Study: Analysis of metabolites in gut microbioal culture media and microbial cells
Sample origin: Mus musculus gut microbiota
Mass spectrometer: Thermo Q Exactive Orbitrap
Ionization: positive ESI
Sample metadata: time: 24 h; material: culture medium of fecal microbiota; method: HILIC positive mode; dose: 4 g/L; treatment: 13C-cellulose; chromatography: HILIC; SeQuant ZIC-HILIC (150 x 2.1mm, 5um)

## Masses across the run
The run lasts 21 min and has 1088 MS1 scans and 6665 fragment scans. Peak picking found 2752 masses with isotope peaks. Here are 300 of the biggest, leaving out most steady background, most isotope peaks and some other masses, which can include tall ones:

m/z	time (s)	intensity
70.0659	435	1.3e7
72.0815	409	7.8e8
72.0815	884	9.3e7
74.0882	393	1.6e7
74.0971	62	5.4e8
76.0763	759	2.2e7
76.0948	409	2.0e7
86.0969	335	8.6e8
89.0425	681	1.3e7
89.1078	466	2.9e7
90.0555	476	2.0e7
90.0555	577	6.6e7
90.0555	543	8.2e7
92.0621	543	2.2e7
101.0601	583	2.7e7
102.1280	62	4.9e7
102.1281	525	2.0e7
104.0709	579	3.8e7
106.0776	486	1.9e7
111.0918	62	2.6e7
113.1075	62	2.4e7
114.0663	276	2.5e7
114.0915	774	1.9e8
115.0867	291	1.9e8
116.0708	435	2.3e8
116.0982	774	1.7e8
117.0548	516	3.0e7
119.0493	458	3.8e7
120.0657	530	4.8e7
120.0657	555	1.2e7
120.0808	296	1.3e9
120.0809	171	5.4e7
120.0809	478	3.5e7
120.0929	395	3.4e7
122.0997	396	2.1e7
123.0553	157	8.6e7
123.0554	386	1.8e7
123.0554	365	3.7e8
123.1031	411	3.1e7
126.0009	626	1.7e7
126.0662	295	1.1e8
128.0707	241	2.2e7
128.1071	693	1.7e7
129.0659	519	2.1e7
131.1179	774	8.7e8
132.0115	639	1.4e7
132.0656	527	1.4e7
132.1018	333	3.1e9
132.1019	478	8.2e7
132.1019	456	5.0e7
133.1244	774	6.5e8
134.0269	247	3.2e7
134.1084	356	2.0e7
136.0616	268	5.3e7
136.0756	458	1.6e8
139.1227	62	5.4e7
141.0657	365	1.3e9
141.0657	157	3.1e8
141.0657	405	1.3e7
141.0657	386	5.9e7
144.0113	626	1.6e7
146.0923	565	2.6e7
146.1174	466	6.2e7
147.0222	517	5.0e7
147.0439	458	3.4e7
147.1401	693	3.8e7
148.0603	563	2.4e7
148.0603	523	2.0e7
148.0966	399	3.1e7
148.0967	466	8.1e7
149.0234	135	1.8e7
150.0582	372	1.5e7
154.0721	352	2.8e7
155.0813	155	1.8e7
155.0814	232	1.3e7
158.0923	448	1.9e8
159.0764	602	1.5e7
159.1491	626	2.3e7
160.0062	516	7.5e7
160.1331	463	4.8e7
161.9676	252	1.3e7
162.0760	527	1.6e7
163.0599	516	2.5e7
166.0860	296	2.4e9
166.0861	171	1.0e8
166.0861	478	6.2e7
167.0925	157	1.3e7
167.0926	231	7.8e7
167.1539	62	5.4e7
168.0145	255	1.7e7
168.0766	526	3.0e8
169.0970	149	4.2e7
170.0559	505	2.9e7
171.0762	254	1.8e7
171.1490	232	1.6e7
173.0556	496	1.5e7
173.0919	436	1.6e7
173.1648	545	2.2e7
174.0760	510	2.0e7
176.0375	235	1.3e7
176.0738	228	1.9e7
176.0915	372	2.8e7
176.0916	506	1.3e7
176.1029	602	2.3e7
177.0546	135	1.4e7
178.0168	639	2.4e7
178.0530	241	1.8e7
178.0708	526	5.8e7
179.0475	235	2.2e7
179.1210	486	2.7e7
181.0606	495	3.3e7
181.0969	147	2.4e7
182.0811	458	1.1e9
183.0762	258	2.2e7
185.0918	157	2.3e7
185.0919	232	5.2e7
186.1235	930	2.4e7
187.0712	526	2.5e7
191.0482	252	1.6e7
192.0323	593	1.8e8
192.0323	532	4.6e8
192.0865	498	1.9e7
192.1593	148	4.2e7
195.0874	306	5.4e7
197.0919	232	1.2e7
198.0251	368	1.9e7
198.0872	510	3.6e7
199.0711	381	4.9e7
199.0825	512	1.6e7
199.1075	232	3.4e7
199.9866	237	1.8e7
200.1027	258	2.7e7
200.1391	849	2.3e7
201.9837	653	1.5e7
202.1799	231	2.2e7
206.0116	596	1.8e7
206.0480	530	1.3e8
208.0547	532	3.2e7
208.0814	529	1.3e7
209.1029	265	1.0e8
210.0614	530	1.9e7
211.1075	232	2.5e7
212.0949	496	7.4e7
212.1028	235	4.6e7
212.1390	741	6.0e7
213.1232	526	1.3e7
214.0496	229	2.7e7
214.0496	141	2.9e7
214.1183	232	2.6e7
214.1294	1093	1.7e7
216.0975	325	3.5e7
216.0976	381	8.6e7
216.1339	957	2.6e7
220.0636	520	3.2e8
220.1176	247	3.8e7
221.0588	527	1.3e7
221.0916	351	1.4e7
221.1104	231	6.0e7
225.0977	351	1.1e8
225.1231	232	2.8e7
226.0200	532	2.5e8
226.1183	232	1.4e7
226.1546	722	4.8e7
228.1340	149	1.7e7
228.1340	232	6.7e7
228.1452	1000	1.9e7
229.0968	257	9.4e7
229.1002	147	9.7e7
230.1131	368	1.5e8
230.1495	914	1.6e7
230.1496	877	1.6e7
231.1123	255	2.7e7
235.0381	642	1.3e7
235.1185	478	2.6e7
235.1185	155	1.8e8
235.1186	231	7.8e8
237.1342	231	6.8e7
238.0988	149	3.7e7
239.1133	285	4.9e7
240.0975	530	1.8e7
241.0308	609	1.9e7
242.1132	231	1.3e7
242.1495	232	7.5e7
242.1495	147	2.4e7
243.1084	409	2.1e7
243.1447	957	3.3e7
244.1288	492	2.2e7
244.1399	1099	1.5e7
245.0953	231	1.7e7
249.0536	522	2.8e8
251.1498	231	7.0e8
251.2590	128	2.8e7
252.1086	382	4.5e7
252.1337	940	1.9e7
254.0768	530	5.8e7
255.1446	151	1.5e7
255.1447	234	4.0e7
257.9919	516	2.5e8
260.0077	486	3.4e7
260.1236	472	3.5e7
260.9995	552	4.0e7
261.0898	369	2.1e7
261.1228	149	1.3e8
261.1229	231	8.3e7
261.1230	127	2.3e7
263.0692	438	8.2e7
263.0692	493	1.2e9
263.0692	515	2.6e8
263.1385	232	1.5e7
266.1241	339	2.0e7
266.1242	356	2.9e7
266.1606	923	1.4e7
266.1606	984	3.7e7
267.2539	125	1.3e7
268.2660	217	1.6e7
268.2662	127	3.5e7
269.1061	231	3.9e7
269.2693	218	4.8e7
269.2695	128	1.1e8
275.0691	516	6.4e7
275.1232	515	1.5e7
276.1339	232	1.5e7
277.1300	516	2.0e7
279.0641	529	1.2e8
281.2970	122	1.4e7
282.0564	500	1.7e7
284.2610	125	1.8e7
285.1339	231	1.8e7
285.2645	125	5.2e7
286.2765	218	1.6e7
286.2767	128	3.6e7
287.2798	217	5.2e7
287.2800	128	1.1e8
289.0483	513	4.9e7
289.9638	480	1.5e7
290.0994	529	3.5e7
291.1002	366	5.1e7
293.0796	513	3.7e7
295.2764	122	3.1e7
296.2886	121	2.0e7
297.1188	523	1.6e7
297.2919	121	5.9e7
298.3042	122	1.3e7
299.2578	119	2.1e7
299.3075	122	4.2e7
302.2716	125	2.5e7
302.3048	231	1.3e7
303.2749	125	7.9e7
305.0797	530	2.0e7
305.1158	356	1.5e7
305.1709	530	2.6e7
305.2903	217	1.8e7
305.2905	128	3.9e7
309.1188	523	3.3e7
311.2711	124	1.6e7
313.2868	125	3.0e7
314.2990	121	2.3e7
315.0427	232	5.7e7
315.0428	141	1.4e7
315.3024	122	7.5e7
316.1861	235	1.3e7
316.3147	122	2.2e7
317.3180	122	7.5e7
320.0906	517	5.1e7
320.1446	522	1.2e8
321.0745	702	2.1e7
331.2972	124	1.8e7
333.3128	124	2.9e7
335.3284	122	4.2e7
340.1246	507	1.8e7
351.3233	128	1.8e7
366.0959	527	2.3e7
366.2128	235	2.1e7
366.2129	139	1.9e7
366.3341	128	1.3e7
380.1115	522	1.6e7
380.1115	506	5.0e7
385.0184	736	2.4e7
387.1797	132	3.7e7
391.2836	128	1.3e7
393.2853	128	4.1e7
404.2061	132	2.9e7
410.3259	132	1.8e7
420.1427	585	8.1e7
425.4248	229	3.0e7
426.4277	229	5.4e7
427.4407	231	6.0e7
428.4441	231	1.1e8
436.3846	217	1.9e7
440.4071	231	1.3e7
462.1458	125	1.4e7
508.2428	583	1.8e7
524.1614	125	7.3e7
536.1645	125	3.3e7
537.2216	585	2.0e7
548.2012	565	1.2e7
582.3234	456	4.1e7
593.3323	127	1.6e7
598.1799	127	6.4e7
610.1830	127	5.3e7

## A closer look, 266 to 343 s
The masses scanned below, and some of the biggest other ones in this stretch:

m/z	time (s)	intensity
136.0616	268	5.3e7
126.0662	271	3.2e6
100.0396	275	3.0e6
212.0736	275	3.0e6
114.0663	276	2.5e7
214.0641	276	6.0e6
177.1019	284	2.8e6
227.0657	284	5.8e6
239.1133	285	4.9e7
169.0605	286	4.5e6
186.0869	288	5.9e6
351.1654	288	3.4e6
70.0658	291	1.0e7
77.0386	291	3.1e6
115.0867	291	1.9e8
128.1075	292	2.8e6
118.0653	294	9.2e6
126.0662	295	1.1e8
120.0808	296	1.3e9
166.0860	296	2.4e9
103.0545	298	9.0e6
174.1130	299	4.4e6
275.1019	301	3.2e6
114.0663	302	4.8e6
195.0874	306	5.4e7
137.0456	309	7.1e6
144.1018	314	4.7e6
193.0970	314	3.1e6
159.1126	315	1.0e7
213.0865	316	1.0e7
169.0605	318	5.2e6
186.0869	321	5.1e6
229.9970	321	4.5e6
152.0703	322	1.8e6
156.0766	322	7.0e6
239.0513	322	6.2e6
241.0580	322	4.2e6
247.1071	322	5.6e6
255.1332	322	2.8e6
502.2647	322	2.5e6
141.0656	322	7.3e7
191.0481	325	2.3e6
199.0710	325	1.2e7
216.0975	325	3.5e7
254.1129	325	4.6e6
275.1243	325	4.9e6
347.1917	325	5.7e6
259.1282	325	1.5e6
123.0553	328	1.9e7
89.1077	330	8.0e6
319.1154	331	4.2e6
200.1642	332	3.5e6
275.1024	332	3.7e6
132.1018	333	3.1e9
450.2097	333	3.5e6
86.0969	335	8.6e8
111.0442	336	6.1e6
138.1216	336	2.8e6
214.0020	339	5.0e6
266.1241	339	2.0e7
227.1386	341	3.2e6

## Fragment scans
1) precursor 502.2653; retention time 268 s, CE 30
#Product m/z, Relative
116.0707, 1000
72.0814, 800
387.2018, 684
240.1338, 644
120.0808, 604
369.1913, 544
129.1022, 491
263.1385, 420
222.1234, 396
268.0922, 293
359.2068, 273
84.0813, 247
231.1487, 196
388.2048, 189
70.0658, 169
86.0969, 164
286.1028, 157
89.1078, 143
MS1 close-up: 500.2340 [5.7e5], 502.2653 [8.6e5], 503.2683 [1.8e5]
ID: C25H36N5O6+; most likely C25H35N5O6 as [M+H]+. No structure assigned.
Peak formulas, by exact mass: 387.2018 = C20H27N4O4+ | 369.1913 = C20H25N4O3+ | 359.2068 = C19H27N4O3+ | 286.1028 = C11H16N3O6+ | 268.0922 = C11H14N3O5+ | 263.1385 = C14H19N2O3+ | 240.1338 = C11H18N3O3+ | 231.1487 = C14H19N2O+ | 222.1234 = C11H16N3O2+ | 129.1022 = C6H13N2O+ | 120.0808 = C8H10N+ | 116.0707 = C5H10NO2+ | 89.1078 = C4H13N2+ | 86.0969 = C5H12N+ | 84.0813 = C5H10N+ | 72.0814 = C4H10N+ | 70.0658 = C4H8N+
Possible structures for C25H35N5O6 [M+H]+ (probability): NCCCCC(NC(=O)C1CCC(=O)N1)C(=O)NC(Cc1ccccc1)C(=O)N1CCCC1C(=O)O (in silico), p=0.20 | other, p=0.80

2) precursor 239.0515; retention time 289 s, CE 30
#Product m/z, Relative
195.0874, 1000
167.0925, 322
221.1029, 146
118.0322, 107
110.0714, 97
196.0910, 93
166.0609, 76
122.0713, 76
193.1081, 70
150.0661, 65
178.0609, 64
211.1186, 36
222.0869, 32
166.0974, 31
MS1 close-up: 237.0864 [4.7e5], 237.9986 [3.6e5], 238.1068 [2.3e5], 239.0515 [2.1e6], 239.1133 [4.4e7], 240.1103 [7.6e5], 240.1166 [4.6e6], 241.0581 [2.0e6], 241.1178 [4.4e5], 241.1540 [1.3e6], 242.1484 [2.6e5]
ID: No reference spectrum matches. Formula: undetermined. The spectrum may be mixed.

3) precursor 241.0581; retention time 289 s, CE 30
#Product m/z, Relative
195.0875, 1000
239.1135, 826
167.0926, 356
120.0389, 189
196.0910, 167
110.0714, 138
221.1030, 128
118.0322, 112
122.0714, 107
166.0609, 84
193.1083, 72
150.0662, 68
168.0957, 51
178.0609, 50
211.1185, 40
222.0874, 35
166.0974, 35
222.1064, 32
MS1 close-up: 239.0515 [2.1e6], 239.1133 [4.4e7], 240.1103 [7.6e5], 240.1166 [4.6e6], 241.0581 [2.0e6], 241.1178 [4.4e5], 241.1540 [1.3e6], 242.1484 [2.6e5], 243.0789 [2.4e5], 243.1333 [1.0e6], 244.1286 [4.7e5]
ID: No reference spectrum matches. Formula: undetermined. By mass alone: 122.0714 C6H8N3+, 110.0714 C5H8N3+.

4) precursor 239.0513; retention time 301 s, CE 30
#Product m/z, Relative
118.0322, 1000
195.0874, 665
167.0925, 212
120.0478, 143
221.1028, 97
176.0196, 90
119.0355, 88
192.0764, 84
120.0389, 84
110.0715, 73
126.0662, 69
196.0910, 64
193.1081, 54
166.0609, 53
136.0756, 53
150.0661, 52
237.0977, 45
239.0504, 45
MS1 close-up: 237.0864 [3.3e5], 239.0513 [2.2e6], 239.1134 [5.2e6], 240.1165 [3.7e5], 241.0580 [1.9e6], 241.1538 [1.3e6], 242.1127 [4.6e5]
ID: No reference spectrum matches. Formula: undetermined. The spectrum may be mixed.

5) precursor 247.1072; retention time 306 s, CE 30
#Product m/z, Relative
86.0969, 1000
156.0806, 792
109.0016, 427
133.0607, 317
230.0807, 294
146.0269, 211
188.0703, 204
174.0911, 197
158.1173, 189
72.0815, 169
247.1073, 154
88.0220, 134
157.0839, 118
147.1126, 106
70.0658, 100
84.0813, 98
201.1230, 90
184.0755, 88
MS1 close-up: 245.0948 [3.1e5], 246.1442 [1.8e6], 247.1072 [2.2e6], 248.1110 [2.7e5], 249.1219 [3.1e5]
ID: Tentative composition C13H15N2O3+.

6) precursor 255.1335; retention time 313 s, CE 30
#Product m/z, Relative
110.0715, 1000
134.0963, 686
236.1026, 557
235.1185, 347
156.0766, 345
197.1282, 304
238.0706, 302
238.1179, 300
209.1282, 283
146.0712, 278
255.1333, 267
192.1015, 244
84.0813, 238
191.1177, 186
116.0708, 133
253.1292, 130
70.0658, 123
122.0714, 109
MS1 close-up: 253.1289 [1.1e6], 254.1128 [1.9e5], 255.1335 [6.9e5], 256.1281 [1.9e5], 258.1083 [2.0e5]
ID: Tentative composition C12H19N2O4+. The call may need more than this one scan.

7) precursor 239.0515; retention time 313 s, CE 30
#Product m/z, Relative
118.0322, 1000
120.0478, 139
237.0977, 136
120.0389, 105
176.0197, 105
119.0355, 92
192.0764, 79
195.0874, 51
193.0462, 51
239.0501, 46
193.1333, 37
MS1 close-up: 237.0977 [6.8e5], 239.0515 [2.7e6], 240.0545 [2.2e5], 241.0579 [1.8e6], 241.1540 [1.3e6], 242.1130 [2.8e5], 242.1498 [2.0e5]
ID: C7H15N2O3S2+; most likely C7H14N2O3S2 as [M+H]+. No structure assigned.
Peak formulas, by exact mass: 239.0501 = precursor | 193.0462 = C6H13N2OS2+ | 176.0197 = C6H10NOS2+ | 120.0478 = C4H10NOS+ | 118.0322 = C4H8NOS+
Possible structures for C7H14N2O3S2 [M+H]+ (probability): CC(=O)NCCSSCC(N)C(=O)O (in silico), p=0.15 | 2-amino-3-[(2-amino-3-oxobutyl)disulfanyl]propanoic acid, CC(=O)C(N)CSSCC(N)C(=O)O, p=0.04 | other, p=0.81

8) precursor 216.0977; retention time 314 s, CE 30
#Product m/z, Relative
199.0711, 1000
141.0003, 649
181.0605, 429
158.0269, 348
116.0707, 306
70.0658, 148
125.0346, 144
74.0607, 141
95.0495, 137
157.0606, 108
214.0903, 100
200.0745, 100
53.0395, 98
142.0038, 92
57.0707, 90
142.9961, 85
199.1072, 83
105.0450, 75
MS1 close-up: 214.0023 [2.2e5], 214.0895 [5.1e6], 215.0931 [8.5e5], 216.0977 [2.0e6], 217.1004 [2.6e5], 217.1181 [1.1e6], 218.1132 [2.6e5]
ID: C8H14N3O4+; most likely C8H13N3O4 as [M+H]+. No structure assigned.
Peak formulas, by exact mass: 199.0711 = C8H11N2O4+ | 181.0605 = C8H9N2O3+ | 157.0606 = C6H9N2O3+ | 125.0346 = C5H5N2O2+ | 116.0707 = C5H10NO2+ | 105.0450 = C6H5N2+ | 95.0495 = C6H7O+ | 74.0607 = C3H8NO+ | 70.0658 = C4H8N+ | 57.0707 = C4H9+ | 53.0395 = C4H5+

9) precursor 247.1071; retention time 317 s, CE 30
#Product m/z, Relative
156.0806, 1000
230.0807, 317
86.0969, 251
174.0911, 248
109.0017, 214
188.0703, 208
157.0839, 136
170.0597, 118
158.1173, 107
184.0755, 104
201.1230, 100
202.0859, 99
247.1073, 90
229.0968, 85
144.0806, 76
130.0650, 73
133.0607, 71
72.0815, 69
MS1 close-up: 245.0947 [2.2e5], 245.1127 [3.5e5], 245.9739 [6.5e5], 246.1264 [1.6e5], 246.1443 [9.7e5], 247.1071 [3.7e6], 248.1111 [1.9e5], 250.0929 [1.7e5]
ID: C13H15N2O3+; most likely C13H14N2O3 as [M+H]+. No structure assigned.
Peak formulas, by exact mass: 247.1073 = precursor | 230.0807 = C13H12NO3+ | 229.0968 = C13H13N2O2+ | 202.0859 = C12H12NO2+ | 188.0703 = C11H10NO2+ | 184.0755 = C12H10NO+ | 174.0911 = C11H12NO+ | 170.0597 = C11H8NO+ | 156.0806 = C11H10N+ | 144.0806 = C10H10N+ | 133.0607 = C4H9N2O3+ | 130.0650 = C9H8N+ | 72.0815 = C4H10N+
Possible structures for C13H14N2O3 [M+H]+ (probability): O=C(O)C1Cc2c([nH]c3ccccc23)C(CO)N1, p=0.43 | 2-amino-5-(1H-indol-3-yl)-4-oxopentanoic acid, NC(CC(=O)Cc1c[nH]c2ccccc12)C(=O)O, p=0.04 | other, p=0.53

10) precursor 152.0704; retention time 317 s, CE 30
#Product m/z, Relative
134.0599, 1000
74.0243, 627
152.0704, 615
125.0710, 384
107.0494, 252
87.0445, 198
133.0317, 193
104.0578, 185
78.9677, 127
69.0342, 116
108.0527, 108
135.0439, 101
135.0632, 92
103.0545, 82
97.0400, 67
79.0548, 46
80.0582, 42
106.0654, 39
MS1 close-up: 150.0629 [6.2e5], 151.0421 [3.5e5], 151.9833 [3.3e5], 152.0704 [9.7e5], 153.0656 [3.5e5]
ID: The ion is C8H10NO2+.
Peak formulas, by exact mass: 152.0704 = precursor | 135.0439 = C8H7O2+ | 134.0599 = C8H8NO+ | 107.0494 = C7H7O+ | 87.0445 = C4H7O2+ | 79.0548 = C6H7+ | 74.0243 = C2H4NO2+ | 69.0342 = C4H5O+

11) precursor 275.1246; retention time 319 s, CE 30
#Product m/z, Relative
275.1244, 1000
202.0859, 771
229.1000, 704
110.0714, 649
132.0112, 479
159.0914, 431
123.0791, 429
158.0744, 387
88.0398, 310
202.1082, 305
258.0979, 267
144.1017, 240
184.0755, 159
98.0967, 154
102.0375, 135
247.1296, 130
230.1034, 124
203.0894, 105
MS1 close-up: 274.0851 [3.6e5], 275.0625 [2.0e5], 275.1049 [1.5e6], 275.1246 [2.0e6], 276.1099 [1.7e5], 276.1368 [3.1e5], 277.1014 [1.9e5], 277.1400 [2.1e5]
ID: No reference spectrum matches. Formula: undetermined. Precursor loses NH3 to 258.0979, CO to 247.1296. By mass alone: 159.0914 C10H11N2+, 110.0714 C5H8N3+, 98.0967 C6H12N+, 88.0398 C3H6NO2+. Possible markers: 159.0914 (tryptophan immonium), 110.0714 (histidine immonium).

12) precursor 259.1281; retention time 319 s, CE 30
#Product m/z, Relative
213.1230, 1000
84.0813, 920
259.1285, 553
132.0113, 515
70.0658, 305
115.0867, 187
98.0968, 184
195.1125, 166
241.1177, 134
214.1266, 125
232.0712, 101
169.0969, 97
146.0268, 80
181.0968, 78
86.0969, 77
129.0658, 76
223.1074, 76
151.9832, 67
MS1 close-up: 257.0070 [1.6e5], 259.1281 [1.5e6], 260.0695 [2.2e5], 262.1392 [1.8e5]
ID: C11H19N2O5+; most likely C11H18N2O5 as [M+H]+. No structure assigned. Likely class: Carboxylic acids and derivatives.
Peak formulas, by exact mass: 259.1285 = precursor | 241.1177 = C11H17N2O4+ | 223.1074 = C11H15N2O3+ | 213.1230 = C10H17N2O3+ | 195.1125 = C10H15N2O2+ | 181.0968 = C9H13N2O2+ | 169.0969 = C8H13N2O2+ | 129.0658 = C5H9N2O2+ | 115.0867 = C5H11N2O+ | 98.0968 = C6H12N+ | 86.0969 = C5H12N+ | 84.0813 = C5H10N+ | 70.0658 = C4H8N+

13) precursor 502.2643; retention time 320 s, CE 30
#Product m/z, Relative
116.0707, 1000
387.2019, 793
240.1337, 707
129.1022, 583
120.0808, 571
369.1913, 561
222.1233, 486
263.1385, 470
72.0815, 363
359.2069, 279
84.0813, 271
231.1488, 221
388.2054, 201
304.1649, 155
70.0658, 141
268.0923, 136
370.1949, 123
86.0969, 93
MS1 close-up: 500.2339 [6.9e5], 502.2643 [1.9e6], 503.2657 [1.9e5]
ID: C25H36N5O6+; most likely C25H35N5O6 as [M+H]+. No structure assigned.
Peak formulas, by exact mass: 387.2019 = C20H27N4O4+ | 369.1913 = C20H25N4O3+ | 359.2069 = C19H27N4O3+ | 304.1649 = C16H22N3O3+ | 268.0923 = C11H14N3O5+ | 263.1385 = C14H19N2O3+ | 240.1337 = C11H18N3O3+ | 231.1488 = C14H19N2O+ | 222.1233 = C11H16N3O2+ | 129.1022 = C6H13N2O+ | 120.0808 = C8H10N+ | 116.0707 = C5H10NO2+ | 86.0969 = C5H12N+ | 84.0813 = C5H10N+ | 72.0815 = C4H10N+ | 70.0658 = C4H8N+
Possible structures for C25H35N5O6 [M+H]+ (probability): NCCCCC(NC(=O)C1CCC(=O)N1)C(=O)NC(Cc1ccccc1)C(=O)N1CCCC1C(=O)O (in silico), p=0.20 | other, p=0.80

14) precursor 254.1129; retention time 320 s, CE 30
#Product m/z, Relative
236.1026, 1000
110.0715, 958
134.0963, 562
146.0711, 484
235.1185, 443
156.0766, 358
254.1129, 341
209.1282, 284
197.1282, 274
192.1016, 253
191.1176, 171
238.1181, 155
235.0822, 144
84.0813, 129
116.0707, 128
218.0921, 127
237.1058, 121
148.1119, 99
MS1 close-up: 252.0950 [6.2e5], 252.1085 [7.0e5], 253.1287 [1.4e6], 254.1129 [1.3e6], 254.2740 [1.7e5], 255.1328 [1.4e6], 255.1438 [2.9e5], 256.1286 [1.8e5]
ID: Tentative composition C11H16N3O4+. Another ion of the same compound would help confirm this.
Peak formulas, by exact mass: 254.1129 = precursor | 236.1026 = C11H14N3O3+ | 218.0921 = C11H12N3O2+ | 156.0766 = C6H10N3O2+ | 148.1119 = C10H14N+ | 146.0711 = C8H8N3+ | 134.0963 = C9H12N+ | 116.0707 = C5H10NO2+ | 110.0715 = C5H8N3+ | 84.0813 = C5H10N+

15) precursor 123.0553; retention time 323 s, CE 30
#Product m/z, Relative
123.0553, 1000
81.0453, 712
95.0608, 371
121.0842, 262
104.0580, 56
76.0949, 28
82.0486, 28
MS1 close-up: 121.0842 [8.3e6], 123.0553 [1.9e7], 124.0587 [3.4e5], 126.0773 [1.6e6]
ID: C6H7N2O+; most likely C6H6N2O as [M+H]+. No structure assigned.
Peak formulas, by exact mass: 123.0553 = precursor | 95.0608 = C5H7N2+ | 81.0453 = C4H5N2+

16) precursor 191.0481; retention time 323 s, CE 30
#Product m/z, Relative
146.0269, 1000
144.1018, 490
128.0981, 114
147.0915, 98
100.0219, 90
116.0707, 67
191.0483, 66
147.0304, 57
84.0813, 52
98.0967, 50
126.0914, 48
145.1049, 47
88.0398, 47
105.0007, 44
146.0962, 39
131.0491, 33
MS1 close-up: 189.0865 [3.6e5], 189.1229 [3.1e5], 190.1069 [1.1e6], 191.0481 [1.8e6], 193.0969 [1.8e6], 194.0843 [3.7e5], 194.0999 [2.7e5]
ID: C6H11N2O3S+; most likely C6H10N2O3S as [M+H]+. No structure assigned. Likely class: Carboxylic acids and derivatives.
Peak formulas, by exact mass: 191.0483 = precursor | 146.0269 = C5H8NO2S+ | 116.0707 = C5H10NO2+ | 105.0007 = C3H5O2S+ | 100.0219 = C4H6NS+ | 88.0398 = C3H6NO2+ | 84.0813 = C5H10N+

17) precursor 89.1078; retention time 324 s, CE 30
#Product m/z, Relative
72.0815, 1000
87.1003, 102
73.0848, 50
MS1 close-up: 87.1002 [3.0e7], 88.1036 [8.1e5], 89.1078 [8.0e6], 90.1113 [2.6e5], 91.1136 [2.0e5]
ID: C4H13N2+; most likely C4H12N2 as [M+H]+. No structure assigned. Likely class: Organonitrogen compounds.
Peak formulas, by exact mass: 72.0815 = C4H10N+
Possible structures for C4H12N2 [M+H]+ (probability): Putrescine, NCCCCN, p=0.11 | 1,1-Dimethylethylenediamine, CN(C)CCN, p=0.05 | N-Ethylethylenediamine, CCNCCN, p=0.03 | other, p=0.81

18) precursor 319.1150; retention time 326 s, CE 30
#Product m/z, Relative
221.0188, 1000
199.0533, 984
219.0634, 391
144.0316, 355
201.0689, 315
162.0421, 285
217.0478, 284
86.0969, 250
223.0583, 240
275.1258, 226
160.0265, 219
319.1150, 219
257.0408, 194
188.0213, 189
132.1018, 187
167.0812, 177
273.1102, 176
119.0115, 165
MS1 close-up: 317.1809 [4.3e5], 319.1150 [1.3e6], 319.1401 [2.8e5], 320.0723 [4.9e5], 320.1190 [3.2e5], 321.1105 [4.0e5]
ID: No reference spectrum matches. Formula: undetermined. Precursor loses CO2 to 275.1258, CH2O2 to 273.1102. By mass alone: 132.1018 C6H14NO2+, 86.0969 C5H12N+. Possible markers: 86.0969 (leucine or isoleucine immonium).

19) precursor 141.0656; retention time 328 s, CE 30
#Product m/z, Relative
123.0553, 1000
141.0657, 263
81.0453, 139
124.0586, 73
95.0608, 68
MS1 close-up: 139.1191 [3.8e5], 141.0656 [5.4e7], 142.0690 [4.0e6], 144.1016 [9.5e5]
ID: [M+H]+ of C6H8N2O2; best candidate, uncertain: imidazole propionate, O=C(O)CCc1c[nH]cn1.
Peak formulas, by exact mass: 141.0657 = precursor | 123.0553 = C6H7N2O+ | 95.0608 = C5H7N2+ | 81.0453 = C4H5N2+
Possible structures for C6H8N2O2 [M+H]+ (probability): imidazole propionate, O=C(O)CCc1c[nH]cn1, p=0.53 | 2-(1,2-dihydropyrazin-2-yl)acetic acid, O=C(O)CC1C=NC=CN1, p=0.05 | other, p=0.42

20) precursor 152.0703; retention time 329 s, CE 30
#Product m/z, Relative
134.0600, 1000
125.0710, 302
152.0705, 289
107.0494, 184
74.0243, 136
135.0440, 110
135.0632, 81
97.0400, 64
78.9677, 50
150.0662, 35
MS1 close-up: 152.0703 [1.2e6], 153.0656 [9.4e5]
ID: C8H10NO2+; most likely C8H9NO2 as [M+H]+. No structure assigned.
Peak formulas, by exact mass: 152.0705 = precursor | 135.0440 = C8H7O2+ | 134.0600 = C8H8NO+ | 107.0494 = C7H7O+ | 74.0243 = C2H4NO2+
Possible structures for C8H9NO2 [M+H]+ (probability): N-Methylanthranilic Acid, CNc1ccccc1C(=O)O, p=0.17 | other, p=0.83

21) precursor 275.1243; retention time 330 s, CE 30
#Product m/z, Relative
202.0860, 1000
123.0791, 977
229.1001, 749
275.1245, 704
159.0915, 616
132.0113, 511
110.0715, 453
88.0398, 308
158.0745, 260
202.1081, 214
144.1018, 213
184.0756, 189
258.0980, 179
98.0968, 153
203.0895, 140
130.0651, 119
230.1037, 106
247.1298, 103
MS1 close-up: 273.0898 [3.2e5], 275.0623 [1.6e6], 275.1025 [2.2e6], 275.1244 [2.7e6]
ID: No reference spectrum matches. Formula: undetermined. By mass alone: 144.1018 C7H14NO2+, 110.0715 C5H8N3+, 98.0968 C6H12N+, 88.0398 C3H6NO2+. Possible markers: 110.0715 (histidine immonium). The spectrum may be mixed.

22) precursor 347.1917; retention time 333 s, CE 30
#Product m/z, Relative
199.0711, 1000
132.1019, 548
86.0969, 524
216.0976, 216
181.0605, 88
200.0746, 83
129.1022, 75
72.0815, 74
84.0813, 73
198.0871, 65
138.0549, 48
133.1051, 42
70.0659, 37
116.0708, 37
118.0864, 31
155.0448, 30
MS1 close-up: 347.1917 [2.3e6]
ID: Tentative composition C14H27N4O6+.
Peak formulas, by exact mass: 216.0976 = C8H14N3O4+ | 199.0711 = C8H11N2O4+ | 198.0871 = C8H12N3O3+ | 181.0605 = C8H9N2O3+ | 138.0549 = C7H8NO2+ | 132.1019 = C6H14NO2+ | 129.1022 = C6H13N2O+ | 86.0969 = C5H12N+ | 84.0813 = C5H10N+ | 72.0815 = C4H10N+

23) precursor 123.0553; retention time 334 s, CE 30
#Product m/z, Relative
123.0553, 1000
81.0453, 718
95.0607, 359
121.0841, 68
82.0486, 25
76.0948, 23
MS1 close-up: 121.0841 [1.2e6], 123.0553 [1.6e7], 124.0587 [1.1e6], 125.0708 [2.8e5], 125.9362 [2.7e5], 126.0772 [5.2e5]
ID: C6H7N2O+; most likely C6H6N2O as [M+H]+. No structure assigned.
Peak formulas, by exact mass: 123.0553 = precursor | 95.0607 = C5H7N2+ | 81.0453 = C4H5N2+

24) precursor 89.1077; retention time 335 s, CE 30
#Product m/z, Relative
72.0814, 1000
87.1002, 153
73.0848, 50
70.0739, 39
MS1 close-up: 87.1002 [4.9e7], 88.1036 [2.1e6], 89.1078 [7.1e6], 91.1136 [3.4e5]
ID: C4H13N2+; most likely C4H12N2 as [M+H]+. No structure assigned. Likely class: Organonitrogen compounds.
Peak formulas, by exact mass: 72.0814 = C4H10N+
Possible structures for C4H12N2 [M+H]+ (probability): Putrescine, NCCCCN, p=0.11 | 1,1-Dimethylethylenediamine, CN(C)CCN, p=0.05 | N-Ethylethylenediamine, CCNCCN, p=0.03 | other, p=0.81

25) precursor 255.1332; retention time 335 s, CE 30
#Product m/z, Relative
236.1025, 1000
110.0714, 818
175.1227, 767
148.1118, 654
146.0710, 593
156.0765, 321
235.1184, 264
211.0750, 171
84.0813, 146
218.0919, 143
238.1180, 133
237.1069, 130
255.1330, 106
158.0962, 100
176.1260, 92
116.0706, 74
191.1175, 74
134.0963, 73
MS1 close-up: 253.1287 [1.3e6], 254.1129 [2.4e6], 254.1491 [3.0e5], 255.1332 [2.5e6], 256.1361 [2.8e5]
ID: Tentative composition C12H19N2O4+. Another ion of the same compound would help confirm this.

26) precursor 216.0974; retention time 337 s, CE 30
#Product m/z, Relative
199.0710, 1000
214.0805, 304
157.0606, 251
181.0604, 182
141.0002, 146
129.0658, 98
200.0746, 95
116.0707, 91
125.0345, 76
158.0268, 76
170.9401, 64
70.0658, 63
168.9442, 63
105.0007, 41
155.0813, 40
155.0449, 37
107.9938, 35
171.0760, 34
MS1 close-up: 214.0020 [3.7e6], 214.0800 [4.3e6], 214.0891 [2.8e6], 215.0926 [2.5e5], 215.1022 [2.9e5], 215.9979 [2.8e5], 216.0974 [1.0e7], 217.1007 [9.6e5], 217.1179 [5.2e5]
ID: C8H14N3O4+; most likely C8H13N3O4 as [M+H]+. No structure assigned.
Peak formulas, by exact mass: 199.0710 = C8H11N2O4+ | 181.0604 = C8H9N2O3+ | 157.0606 = C6H9N2O3+ | 155.0813 = C7H11N2O2+ | 129.0658 = C5H9N2O2+ | 125.0345 = C5H5N2O2+ | 116.0707 = C5H10NO2+ | 70.0658 = C4H8N+

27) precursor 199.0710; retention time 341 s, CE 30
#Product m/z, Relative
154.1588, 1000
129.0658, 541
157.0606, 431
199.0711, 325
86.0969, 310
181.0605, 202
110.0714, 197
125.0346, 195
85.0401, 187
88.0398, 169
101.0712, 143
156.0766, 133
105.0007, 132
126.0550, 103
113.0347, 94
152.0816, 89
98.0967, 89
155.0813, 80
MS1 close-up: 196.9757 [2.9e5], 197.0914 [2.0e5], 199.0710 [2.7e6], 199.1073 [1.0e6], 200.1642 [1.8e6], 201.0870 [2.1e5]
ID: This mass peaks at the same time as that of scan 8, and together they fit one molecule, C8H13N3O4, as [M+H]+ there and [M+H-NH3]+ here. The ion is then C8H11N2O4+.
Peak formulas, by exact mass: 199.0711 = precursor | 181.0605 = C8H9N2O3+ | 157.0606 = C6H9N2O3+ | 155.0813 = C7H11N2O2+ | 129.0658 = C5H9N2O2+ | 126.0550 = C6H8NO2+ | 125.0346 = C5H5N2O2+ | 113.0347 = C4H5N2O2+ | 101.0712 = C4H9N2O+ | 88.0398 = C3H6NO2+ | 85.0401 = C3H5N2O+

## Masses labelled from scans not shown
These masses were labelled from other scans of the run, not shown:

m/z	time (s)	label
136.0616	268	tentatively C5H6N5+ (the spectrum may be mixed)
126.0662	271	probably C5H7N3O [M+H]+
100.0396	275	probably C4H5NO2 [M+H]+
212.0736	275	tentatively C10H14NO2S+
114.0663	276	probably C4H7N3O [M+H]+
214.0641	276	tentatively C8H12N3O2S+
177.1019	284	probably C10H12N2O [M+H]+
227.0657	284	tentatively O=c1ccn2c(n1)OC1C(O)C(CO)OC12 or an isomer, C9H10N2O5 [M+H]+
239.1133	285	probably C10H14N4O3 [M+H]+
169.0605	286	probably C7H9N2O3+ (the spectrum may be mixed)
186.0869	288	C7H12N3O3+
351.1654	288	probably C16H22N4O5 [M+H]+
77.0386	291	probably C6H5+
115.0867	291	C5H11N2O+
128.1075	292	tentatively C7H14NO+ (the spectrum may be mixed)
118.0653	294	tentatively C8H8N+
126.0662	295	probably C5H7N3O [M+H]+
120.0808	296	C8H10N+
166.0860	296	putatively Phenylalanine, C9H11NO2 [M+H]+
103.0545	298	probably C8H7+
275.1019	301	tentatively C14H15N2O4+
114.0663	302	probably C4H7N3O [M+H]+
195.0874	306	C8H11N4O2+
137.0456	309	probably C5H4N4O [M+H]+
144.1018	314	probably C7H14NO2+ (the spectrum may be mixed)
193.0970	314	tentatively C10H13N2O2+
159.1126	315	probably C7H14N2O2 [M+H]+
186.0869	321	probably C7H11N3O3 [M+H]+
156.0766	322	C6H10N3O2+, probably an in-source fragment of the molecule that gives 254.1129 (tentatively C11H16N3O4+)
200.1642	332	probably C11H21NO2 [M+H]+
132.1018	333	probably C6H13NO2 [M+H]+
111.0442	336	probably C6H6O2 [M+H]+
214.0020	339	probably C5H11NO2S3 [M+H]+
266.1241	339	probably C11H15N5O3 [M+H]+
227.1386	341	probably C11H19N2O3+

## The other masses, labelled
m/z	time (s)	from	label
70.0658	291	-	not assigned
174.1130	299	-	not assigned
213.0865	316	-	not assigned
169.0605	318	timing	probably [M+H-NH3]+ of the molecule that gives 186.0869 (C7H11N3O3)
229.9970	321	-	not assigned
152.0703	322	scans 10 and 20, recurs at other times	probably C8H9NO2 [M+H]+ (perhaps background, or a peak's tail)
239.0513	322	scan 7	probably C7H14N2O3S2 [M+H]+
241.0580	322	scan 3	not assigned
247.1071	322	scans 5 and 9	probably C13H14N2O3 [M+H]+
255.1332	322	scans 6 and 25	tentatively C12H19N2O4+
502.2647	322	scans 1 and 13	probably C25H35N5O6 [M+H]+
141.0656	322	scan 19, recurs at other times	tentatively imidazole propionate, C6H8N2O2 [M+H]+ (perhaps background, or a peak's tail)
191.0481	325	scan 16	probably C6H10N2O3S [M+H]+
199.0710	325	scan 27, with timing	probably [M+H-NH3]+ of the molecule that gives 216.0975 (C8H13N3O4)
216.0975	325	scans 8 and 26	probably C8H13N3O4 [M+H]+
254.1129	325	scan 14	tentatively C11H16N3O4+
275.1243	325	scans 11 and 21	not assigned
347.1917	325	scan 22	tentatively C14H27N4O6+
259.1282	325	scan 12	probably C11H18N2O5 [M+H]+
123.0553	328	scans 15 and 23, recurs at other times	probably C6H6N2O [M+H]+ (perhaps background, or a peak's tail)
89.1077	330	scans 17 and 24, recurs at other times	probably C4H12N2 [M+H]+ (perhaps background, or a peak's tail)
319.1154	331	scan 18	not assigned
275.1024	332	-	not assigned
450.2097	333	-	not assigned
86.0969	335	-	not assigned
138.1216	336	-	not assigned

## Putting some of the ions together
- At 321 s, 2 masses probably come from one molecule, C7H11N3O3: 186.0869 [M+H]+ and 169.0605 [M+H-NH3]+.
- At 325 s, 2 masses probably come from one molecule, C8H13N3O4: 216.0975 [M+H]+ and 199.0710 [M+H-NH3]+.